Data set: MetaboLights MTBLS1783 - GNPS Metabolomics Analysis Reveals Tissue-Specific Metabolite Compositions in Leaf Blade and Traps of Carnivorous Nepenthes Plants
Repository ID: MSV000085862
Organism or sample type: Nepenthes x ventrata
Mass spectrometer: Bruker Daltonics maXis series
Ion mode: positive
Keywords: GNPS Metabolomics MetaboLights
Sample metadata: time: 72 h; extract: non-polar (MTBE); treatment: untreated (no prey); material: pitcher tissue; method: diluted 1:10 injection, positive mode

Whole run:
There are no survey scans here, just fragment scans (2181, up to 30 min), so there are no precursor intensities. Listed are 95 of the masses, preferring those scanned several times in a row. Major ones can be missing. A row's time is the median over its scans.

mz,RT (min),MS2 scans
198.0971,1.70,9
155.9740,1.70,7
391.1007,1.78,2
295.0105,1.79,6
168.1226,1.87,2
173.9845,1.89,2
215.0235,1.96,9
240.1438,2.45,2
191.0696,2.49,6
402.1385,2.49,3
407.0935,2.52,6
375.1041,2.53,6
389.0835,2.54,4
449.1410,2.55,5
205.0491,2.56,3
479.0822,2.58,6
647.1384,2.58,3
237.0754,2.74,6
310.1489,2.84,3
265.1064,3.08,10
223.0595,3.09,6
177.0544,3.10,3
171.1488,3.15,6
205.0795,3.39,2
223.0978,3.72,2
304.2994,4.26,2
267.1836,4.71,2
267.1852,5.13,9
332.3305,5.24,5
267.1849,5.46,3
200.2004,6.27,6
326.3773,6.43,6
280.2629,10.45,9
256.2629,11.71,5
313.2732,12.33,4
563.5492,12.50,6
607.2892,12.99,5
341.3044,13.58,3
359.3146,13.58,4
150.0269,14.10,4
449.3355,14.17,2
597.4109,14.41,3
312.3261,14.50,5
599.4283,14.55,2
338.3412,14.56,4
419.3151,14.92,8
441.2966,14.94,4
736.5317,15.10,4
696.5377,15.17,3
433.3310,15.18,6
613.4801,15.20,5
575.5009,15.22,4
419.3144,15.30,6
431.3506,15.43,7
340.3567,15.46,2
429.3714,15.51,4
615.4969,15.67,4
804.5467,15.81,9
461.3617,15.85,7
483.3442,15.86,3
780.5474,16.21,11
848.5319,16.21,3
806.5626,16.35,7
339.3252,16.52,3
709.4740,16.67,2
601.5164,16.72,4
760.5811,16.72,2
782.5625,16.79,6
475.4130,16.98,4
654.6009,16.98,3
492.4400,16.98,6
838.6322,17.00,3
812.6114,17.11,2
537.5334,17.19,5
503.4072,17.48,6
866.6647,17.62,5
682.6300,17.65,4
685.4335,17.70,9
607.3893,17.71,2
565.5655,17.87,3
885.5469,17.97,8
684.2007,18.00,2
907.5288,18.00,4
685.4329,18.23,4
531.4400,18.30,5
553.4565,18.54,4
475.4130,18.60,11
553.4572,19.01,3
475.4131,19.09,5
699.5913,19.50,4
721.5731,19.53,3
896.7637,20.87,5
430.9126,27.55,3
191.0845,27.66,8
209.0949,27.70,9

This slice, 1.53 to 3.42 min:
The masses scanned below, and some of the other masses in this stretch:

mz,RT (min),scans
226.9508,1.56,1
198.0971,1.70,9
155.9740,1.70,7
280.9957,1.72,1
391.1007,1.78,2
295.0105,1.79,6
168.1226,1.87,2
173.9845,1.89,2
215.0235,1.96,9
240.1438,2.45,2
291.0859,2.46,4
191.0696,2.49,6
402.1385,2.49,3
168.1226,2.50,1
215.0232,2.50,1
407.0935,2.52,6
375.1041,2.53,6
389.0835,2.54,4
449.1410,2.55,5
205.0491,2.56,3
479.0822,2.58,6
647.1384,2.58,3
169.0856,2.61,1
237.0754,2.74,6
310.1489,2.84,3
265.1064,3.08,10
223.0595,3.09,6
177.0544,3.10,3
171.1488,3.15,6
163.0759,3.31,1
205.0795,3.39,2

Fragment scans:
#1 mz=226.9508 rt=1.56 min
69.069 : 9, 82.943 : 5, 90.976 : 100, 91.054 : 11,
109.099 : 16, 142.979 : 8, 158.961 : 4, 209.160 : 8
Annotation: No confident formula. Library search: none.

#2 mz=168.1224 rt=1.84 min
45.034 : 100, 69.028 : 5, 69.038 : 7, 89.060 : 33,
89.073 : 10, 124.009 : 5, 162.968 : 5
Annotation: Ion formula C6H18NO4+; adduct and structure open. Another ion of the same compound would help confirm this.
Fragment ions:
m/z 89.060 C4H9O2+
m/z 45.034 C2H5O+

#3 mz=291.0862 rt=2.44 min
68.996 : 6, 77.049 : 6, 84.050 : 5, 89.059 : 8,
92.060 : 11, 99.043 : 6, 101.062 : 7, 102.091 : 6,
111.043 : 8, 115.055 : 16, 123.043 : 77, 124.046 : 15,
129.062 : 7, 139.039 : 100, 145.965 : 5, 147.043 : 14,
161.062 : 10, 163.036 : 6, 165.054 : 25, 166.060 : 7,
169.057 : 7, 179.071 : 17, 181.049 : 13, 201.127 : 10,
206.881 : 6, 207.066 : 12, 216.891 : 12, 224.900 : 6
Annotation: Formula C15H14O6, ion [M+H]+. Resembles epicatechin (c1(O)cc(C2Oc3cc(O)cc(O)c3CC2O)ccc1O) but not peak for peak; possibly an isomer. Ambiguous: 3`,4,4`,5,7-Pentahydroxyflavan (Oc1cc(O)c2c(c1)OC(c1ccc(O)c(O)c1)CC2O) fits too. Compound class: Flavonoids.
Fragment ions:
m/z 207.066 C11H11O4+ (loss of C4H4O2)
m/z 181.049 C9H9O4+
m/z 179.071 C10H11O3+
m/z 165.054 C9H9O3+
m/z 147.043 C9H7O2+
m/z 139.039 C7H7O3+
m/z 123.043 C7H7O2+

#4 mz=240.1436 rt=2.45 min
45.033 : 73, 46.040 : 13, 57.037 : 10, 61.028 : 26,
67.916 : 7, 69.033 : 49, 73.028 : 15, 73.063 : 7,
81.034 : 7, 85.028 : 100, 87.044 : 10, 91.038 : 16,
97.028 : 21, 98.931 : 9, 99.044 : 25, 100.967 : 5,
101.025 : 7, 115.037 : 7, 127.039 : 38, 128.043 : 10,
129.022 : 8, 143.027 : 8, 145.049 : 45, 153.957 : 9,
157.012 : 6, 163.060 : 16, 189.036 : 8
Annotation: C9H22NO6+; most likely C9H18O6 as [M+NH4]+. No structure assigned. Likely class: Organooxygen compounds.
Possible structures for C9H18O6 [M+NH4]+ (probability):
2-(hydroxymethyl)-6-propan-2-yloxyoxane-3,4,5-triol, CC(C)OC1OC(CO)C(O)C(O)C1O (0.33)
2-(hydroxymethyl)-6-propoxyoxane-3,4,5-triol, CCCOC1OC(CO)C(O)C(O)C1O (0.22)
other (0.45)
Fragment ions:
m/z 163.060 C6H11O5+
m/z 145.049 C6H9O4+
m/z 127.039 C6H7O3+
m/z 115.037 C5H7O3+
m/z 99.044 C5H7O2+
m/z 97.028 C5H5O2+
m/z 91.038 C3H7O3+
m/z 87.044 C4H7O2+
m/z 85.028 C4H5O2+
m/z 81.034 C5H5O+
m/z 73.028 C3H5O2+
m/z 69.033 C4H5O+
m/z 61.028 C2H5O2+
m/z 45.033 C2H5O+

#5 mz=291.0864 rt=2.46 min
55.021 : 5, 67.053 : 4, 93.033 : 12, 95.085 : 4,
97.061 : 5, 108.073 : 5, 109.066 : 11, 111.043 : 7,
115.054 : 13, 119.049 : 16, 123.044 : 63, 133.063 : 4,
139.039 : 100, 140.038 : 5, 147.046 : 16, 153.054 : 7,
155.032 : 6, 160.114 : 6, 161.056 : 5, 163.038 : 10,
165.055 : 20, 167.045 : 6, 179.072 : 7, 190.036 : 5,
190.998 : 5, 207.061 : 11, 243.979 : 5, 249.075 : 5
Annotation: Formula C15H14O6, ion [M+H]+. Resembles epicatechin (Oc1ccc(C2Oc3cc(O)cc(O)c3CC2O)cc1O) but not peak for peak; possibly an isomer. Ambiguous: 3`,4,4`,5,7-Pentahydroxyflavan (Oc1cc(O)c2c(c1)OC(c1ccc(O)c(O)c1)CC2O) fits too. Class: Flavonoids.
Fragment ions:
m/z 165.055 C9H9O3+
m/z 163.038 C9H7O3+
m/z 153.054 C8H9O3+
m/z 139.039 C7H7O3+
m/z 133.063 C9H9O+
m/z 123.044 C7H7O2+
m/z 119.049 C8H7O+
m/z 115.054 C9H7+
m/z 111.043 C6H7O2+

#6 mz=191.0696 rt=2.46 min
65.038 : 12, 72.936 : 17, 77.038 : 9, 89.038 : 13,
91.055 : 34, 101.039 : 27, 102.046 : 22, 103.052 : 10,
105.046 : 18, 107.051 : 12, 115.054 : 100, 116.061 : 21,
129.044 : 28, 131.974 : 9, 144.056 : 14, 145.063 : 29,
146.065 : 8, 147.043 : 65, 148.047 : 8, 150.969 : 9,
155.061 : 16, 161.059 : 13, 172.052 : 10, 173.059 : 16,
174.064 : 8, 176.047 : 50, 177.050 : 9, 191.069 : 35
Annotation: Ion formula C11H11O3+; adduct and structure open.
Fragment ions:
m/z 191.069 C11H11O3+ (precursor)
m/z 176.047 C10H8O3+•
m/z 173.059 C11H9O2+ (loss of H2O)
m/z 161.059 C10H9O2+ (loss of CH2O)
m/z 147.043 C9H7O2+ (loss of C2H4O)
m/z 145.063 C10H9O+ (loss of CH2O2)
m/z 144.056 C10H8O+•
m/z 116.061 C9H8+•
m/z 115.054 C9H7+ (loss of C2H4O3)
m/z 102.046 C8H6+•
m/z 101.039 C8H5+ (loss of C3H6O3)
m/z 91.055 C7H7+
m/z 89.038 C7H5+
m/z 77.038 C6H5+
m/z 65.038 C5H5+

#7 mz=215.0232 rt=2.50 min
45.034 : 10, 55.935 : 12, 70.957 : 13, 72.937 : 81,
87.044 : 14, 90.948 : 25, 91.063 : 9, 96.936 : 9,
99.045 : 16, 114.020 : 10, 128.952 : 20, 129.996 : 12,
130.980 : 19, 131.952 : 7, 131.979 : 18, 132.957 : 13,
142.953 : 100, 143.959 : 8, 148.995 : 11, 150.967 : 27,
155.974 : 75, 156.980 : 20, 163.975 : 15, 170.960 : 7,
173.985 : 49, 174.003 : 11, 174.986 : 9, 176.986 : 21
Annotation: Reads as inorganic or metal-containing ion.

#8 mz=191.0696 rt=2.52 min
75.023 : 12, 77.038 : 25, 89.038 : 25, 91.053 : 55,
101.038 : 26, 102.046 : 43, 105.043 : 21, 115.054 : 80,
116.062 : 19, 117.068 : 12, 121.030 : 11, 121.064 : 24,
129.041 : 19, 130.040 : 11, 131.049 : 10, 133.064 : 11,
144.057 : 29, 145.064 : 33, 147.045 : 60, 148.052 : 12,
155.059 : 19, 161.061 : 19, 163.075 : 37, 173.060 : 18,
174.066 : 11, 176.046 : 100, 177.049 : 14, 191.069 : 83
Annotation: Ion formula C11H11O3+; adduct and structure open.
Fragment ions:
m/z 191.069 C11H11O3+ (precursor)
m/z 176.046 C10H8O3+•
m/z 174.066 C11H10O2+•
m/z 173.060 C11H9O2+ (loss of H2O)
m/z 163.075 C10H11O2+ (loss of CO)
m/z 148.052 C9H8O2+•
m/z 147.045 C9H7O2+ (loss of C2H4O)
m/z 145.064 C10H9O+ (loss of CH2O2)
m/z 144.057 C10H8O+•
m/z 133.064 C9H9O+ (loss of C2H2O2)
m/z 131.049 C9H7O+ (loss of C2H4O2)
m/z 121.064 C8H9O+ (loss of C3H2O2)
m/z 116.062 C9H8+•
m/z 115.054 C9H7+ (loss of C2H4O3)
m/z 102.046 C8H6+•
m/z 101.038 C8H5+ (loss of C3H6O3)
m/z 91.053 C7H7+
m/z 89.038 C7H5+
m/z 77.038 C6H5+

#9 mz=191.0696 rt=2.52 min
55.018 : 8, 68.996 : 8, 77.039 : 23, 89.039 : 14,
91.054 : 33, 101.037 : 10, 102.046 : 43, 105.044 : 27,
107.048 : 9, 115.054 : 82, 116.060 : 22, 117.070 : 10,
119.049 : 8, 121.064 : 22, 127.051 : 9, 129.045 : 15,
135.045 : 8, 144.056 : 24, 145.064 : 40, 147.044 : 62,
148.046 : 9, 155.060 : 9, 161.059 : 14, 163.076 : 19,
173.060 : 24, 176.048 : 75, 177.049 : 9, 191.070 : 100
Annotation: Ion formula C11H11O3+; adduct and structure open.
Fragment ions:
m/z 191.070 C11H11O3+ (precursor)
m/z 176.048 C10H8O3+•
m/z 173.060 C11H9O2+ (loss of H2O)
m/z 163.076 C10H11O2+ (loss of CO)
m/z 161.059 C10H9O2+ (loss of CH2O)
m/z 147.044 C9H7O2+ (loss of C2H4O)
m/z 145.064 C10H9O+ (loss of CH2O2)
m/z 144.056 C10H8O+•
m/z 135.045 C8H7O2+ (loss of C3H4O)
m/z 121.064 C8H9O+ (loss of C3H2O2)
m/z 119.049 C8H7O+ (loss of C3H4O2)
m/z 117.070 C9H9+ (loss of C2H2O3)
m/z 115.054 C9H7+ (loss of C2H4O3)
m/z 107.048 C7H7O+ (loss of C4H4O2)
m/z 102.046 C8H6+•
m/z 101.037 C8H5+ (loss of C3H6O3)
m/z 91.054 C7H7+
m/z 89.039 C7H5+
m/z 77.039 C6H5+
m/z 68.996 C3HO2+
m/z 55.018 C3H3O+

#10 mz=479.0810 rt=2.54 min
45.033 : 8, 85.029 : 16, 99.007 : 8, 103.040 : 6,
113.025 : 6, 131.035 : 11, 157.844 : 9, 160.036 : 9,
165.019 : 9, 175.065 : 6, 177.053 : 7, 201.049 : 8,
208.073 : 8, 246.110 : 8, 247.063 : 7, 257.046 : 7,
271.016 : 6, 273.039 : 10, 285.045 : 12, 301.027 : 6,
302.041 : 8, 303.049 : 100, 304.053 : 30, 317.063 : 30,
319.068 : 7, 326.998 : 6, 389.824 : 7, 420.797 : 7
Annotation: Quercetin-3-O-glucuronide, O=C(O)C1OC(Oc2c(-c3ccc(O)c(O)c3)oc3cc(O)cc(O)c3c2=O)C(O)C(O)C1O or a close isomer (C21H18O13, [M+H]+). Likely class: Flavonoids.
Possible structures for C21H18O13 [M+H]+ (probability):
Quercetin-3-O-glucuronide, O=C(O)C1OC(Oc2c(-c3ccc(O)c(O)c3)oc3cc(O)cc(O)c3c2=O)C(O)C(O)C1O (0.46)
O=C(Oc1c(-c2ccc(O)c(O)c2)oc2cc(O)cc(O)c2c1=O)C(=O)C(O)C(O)C(O)CO (0.11)
other (0.43)
Fragment ions:
m/z 326.998 C12H7O11+
m/z 317.063 C16H13O7+
m/z 303.049 C15H11O7+
m/z 273.039 C14H9O6+
m/z 257.046 C14H9O5+
m/z 177.053 C10H9O3+
m/z 165.019 C8H5O4+
m/z 103.040 C4H7O3+
m/z 99.007 C4H3O3+
m/z 85.029 C4H5O2+
m/z 45.033 C2H5O+

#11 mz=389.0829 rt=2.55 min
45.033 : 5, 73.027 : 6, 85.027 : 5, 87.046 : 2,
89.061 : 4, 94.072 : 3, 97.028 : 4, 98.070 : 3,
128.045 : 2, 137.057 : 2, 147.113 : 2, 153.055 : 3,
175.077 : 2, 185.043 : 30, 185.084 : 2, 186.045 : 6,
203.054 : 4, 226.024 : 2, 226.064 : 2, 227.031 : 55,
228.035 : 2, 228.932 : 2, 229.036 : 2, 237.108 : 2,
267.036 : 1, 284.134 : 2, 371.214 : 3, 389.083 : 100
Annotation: C17H18NaO9+; most likely C17H18O9 as [M+Na]+. No structure assigned.
Possible structures for C17H18O9 [M+Na]+ (probability):
Psoralenoside, O=C(O)C=Cc1cc2ccoc2cc1OC1OC(CO)C(O)C(O)C1O (0.18)
CC1=C(O)C(=O)c2c(OC3OC(CO)C(O)C(O)C3O)cccc2C1=O (0.05)
other (0.77)
Fragment ions:
m/z 389.083 C17H18NaO9+ (precursor)
m/z 227.031 C11H8NaO4+
m/z 203.054 C8H11O6+
m/z 153.055 C8H9O3+
m/z 137.057 C6H10NaO2+
m/z 97.028 C5H5O2+
m/z 85.027 C2H6NaO2+
m/z 73.027 C3H5O2+
m/z 45.033 C2H5O+

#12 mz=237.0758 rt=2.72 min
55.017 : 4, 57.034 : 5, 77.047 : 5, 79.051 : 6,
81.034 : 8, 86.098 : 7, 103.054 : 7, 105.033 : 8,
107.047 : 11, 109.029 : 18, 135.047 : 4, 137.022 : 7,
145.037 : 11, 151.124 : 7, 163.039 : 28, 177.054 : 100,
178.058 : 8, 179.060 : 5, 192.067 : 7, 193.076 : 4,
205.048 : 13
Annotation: C12H13O5+; most likely C12H12O5 as [M+H]+. No structure assigned.
Fragment ions:
m/z 205.048 C11H9O4+ (loss of CH4O)
m/z 177.054 C10H9O3+ (loss of C2H4O2)
m/z 163.039 C9H7O3+ (loss of C3H6O2)
m/z 137.022 C7H5O3+
m/z 109.029 C6H5O2+
m/z 105.033 C7H5O+
m/z 103.054 C8H7+
m/z 81.034 C5H5O+
m/z 57.034 C3H5O+
m/z 55.017 C3H3O+

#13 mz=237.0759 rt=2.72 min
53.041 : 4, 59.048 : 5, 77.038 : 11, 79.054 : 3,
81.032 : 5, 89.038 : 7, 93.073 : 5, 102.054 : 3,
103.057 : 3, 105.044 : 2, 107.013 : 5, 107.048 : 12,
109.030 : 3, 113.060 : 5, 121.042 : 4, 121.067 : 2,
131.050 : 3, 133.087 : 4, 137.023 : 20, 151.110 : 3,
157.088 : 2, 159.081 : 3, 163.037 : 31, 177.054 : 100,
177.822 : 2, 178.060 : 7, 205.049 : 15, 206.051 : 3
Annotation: C12H13O5+; most likely C12H12O5 as [M+H]+. No structure assigned.
Fragment ions:
m/z 205.049 C11H9O4+ (loss of CH4O)
m/z 177.054 C10H9O3+ (loss of C2H4O2)
m/z 163.037 C9H7O3+ (loss of C3H6O2)
m/z 137.023 C7H5O3+
m/z 113.060 C6H9O2+
m/z 107.048 C7H7O+
m/z 89.038 C7H5+
m/z 81.032 C5H5O+
m/z 77.038 C6H5+
m/z 59.048 C3H7O+

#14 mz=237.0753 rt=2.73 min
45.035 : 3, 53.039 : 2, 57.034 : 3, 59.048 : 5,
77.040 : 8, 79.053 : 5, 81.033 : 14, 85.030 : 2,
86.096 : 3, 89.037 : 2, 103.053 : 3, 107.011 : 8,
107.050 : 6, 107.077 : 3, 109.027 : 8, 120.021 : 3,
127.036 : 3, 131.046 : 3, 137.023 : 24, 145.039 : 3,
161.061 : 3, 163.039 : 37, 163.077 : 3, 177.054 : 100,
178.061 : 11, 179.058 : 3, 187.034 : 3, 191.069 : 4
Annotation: C12H13O5+; most likely C12H12O5 as [M+H]+. No structure assigned.
Fragment ions:
m/z 191.069 C11H11O3+ (loss of CH2O2)
m/z 178.061 C10H10O3+•
m/z 177.054 C10H9O3+ (loss of C2H4O2)
m/z 163.039 C9H7O3+ (loss of C3H6O2)
m/z 137.023 C7H5O3+
m/z 109.027 C6H5O2+
m/z 107.050 C7H7O+
m/z 81.033 C5H5O+
m/z 79.053 C6H7+
m/z 59.048 C3H7O+

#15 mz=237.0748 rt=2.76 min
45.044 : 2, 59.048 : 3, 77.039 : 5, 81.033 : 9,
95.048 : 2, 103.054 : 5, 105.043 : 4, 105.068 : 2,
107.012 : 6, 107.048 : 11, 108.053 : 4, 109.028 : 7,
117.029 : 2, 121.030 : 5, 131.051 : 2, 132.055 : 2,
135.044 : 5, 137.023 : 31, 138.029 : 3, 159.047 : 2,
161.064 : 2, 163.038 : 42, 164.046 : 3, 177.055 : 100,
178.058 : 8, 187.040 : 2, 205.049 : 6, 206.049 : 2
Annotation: C12H13O5+; most likely C12H12O5 as [M+H]+. No structure assigned.
Fragment ions:
m/z 205.049 C11H9O4+ (loss of CH4O)
m/z 177.055 C10H9O3+ (loss of C2H4O2)
m/z 163.038 C9H7O3+ (loss of C3H6O2)
m/z 137.023 C7H5O3+
m/z 135.044 C8H7O2+
m/z 109.028 C6H5O2+
m/z 107.048 C7H7O+
m/z 103.054 C8H7+
m/z 81.033 C5H5O+
m/z 77.039 C6H5+

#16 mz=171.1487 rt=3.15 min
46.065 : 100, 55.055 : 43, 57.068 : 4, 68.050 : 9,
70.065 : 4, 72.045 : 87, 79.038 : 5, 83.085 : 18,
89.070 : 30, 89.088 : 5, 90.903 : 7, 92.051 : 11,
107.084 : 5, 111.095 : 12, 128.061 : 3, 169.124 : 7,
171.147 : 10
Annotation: 3-Cyclohexyl-1,1-dimethylurea, CN(C)C(=O)NC1CCCCC1; C9H18N2O, [M+H]+. No standard was run. Likely class: Organic carbonic acids and derivatives.
Possible structures for C9H18N2O [M+H]+ (probability):
3-Cyclohexyl-1,1-dimethylurea, CN(C)C(=O)NC1CCCCC1 (0.90)
other (0.10)
Fragment ions:
m/z 107.084 C8H11+
m/z 89.070 C3H9N2O+ (loss of C6H10)
m/z 83.085 C6H11+ (*C1CCCCC1)
m/z 72.045 C3H6NO+ (loss of C6H13N)
m/z 68.050 C4H6N+
m/z 55.055 C4H7+
m/z 46.065 C2H8N+

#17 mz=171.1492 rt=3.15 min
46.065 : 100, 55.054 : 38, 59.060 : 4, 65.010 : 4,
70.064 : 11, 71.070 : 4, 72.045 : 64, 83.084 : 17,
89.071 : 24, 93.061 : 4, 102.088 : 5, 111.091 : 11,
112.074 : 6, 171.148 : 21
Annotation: 3-Cyclohexyl-1,1-dimethylurea, CN(C)C(=O)NC1CCCCC1; C9H18N2O, [M+H]+. No standard was run. Likely class: Organic carbonic acids and derivatives.
Possible structures for C9H18N2O [M+H]+ (probability):
3-Cyclohexyl-1,1-dimethylurea, CN(C)C(=O)NC1CCCCC1 (0.91)
other (0.09)
Fragment ions:
m/z 171.148 C9H19N2O+ (precursor)
m/z 111.091 C6H11N2+ (loss of C3H8O)
m/z 89.071 C3H9N2O+ (loss of C6H10)
m/z 83.084 C6H11+ (*C1CCCCC1)
m/z 72.045 C3H6NO+ (loss of C6H13N)
m/z 70.064 C4H8N+
m/z 59.060 C2H7N2+
m/z 55.054 C4H7+
m/z 46.065 C2H8N+

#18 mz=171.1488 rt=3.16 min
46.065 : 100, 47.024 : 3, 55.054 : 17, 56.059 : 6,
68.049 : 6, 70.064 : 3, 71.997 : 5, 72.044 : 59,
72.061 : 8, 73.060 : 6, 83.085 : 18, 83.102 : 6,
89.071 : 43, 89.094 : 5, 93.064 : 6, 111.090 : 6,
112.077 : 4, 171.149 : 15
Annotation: 3-Cyclohexyl-1,1-dimethylurea, CN(C)C(=O)NC1CCCCC1; C9H18N2O, [M+H]+. No standard was run. Likely class: Organic carbonic acids and derivatives.
Possible structures for C9H18N2O [M+H]+ (probability):
3-Cyclohexyl-1,1-dimethylurea, CN(C)C(=O)NC1CCCCC1 (0.90)
other (0.10)
Fragment ions:
m/z 171.149 C9H19N2O+ (precursor)
m/z 111.090 C6H11N2+ (loss of C3H8O)
m/z 89.071 C3H9N2O+ (loss of C6H10)
m/z 83.085 C6H11+ (*C1CCCCC1)
m/z 72.044 C3H6NO+ (loss of C6H13N)
m/z 68.049 C4H6N+
m/z 55.054 C4H7+
m/z 46.065 C2H8N+

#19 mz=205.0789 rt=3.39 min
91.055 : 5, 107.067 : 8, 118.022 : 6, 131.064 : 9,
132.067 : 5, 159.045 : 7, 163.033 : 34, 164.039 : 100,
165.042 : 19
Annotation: C11H13N2S+; most likely C11H12N2S as [M+H]+. No structure assigned.
Possible structures for C11H12N2S [M+H]+ (probability):
1-methyl-2-prop-2-enylsulfanylbenzimidazole, C=CCSc1nc2ccccc2n1C (0.21)
other (0.79)
Fragment ions:
m/z 164.039 C8H8N2S+•
m/z 163.033 C8H7N2S+ (loss of C3H6)
m/z 91.055 C7H7+

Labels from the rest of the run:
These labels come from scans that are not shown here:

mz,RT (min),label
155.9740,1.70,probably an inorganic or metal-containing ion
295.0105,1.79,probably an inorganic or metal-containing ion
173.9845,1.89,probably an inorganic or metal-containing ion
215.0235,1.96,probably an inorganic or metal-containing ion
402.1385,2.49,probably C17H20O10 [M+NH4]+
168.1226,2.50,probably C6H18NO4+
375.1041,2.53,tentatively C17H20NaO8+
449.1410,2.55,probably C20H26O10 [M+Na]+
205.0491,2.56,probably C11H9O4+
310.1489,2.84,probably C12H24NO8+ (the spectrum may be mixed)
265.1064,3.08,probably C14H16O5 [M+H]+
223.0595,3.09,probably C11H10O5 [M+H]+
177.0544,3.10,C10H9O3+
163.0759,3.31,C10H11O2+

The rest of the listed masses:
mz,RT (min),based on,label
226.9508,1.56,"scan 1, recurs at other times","unknown (perhaps background, or a peak's tail)"
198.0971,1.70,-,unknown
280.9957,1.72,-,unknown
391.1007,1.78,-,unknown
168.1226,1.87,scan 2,probably C6H18NO4+
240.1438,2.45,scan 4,probably C9H18O6 [M+NH4]+
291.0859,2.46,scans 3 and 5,"tentatively epicatechin or an isomer, C15H14O6 [M+H]+"
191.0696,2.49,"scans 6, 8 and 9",C11H11O3+
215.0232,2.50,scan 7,probably an inorganic or metal-containing ion
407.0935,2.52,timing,probably [M+Na]+ of the molecule that gives 402.1385 (C17H20O10)
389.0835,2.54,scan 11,probably C17H18O9 [M+Na]+
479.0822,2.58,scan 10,"Quercetin-3-O-glucuronide or an isomer, C21H18O13 [M+H]+"
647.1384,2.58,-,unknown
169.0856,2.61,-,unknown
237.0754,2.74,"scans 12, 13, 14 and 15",probably C12H12O5 [M+H]+
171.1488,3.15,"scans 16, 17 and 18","3-Cyclohexyl-1,1-dimethylurea, C9H18N2O [M+H]+"
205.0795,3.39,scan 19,probably C11H12N2S [M+H]+

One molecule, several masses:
- At 2.49 min, 2 masses probably come from one molecule, C17H20O10: 402.1385 [M+NH4]+ and 407.0935 [M+Na]+.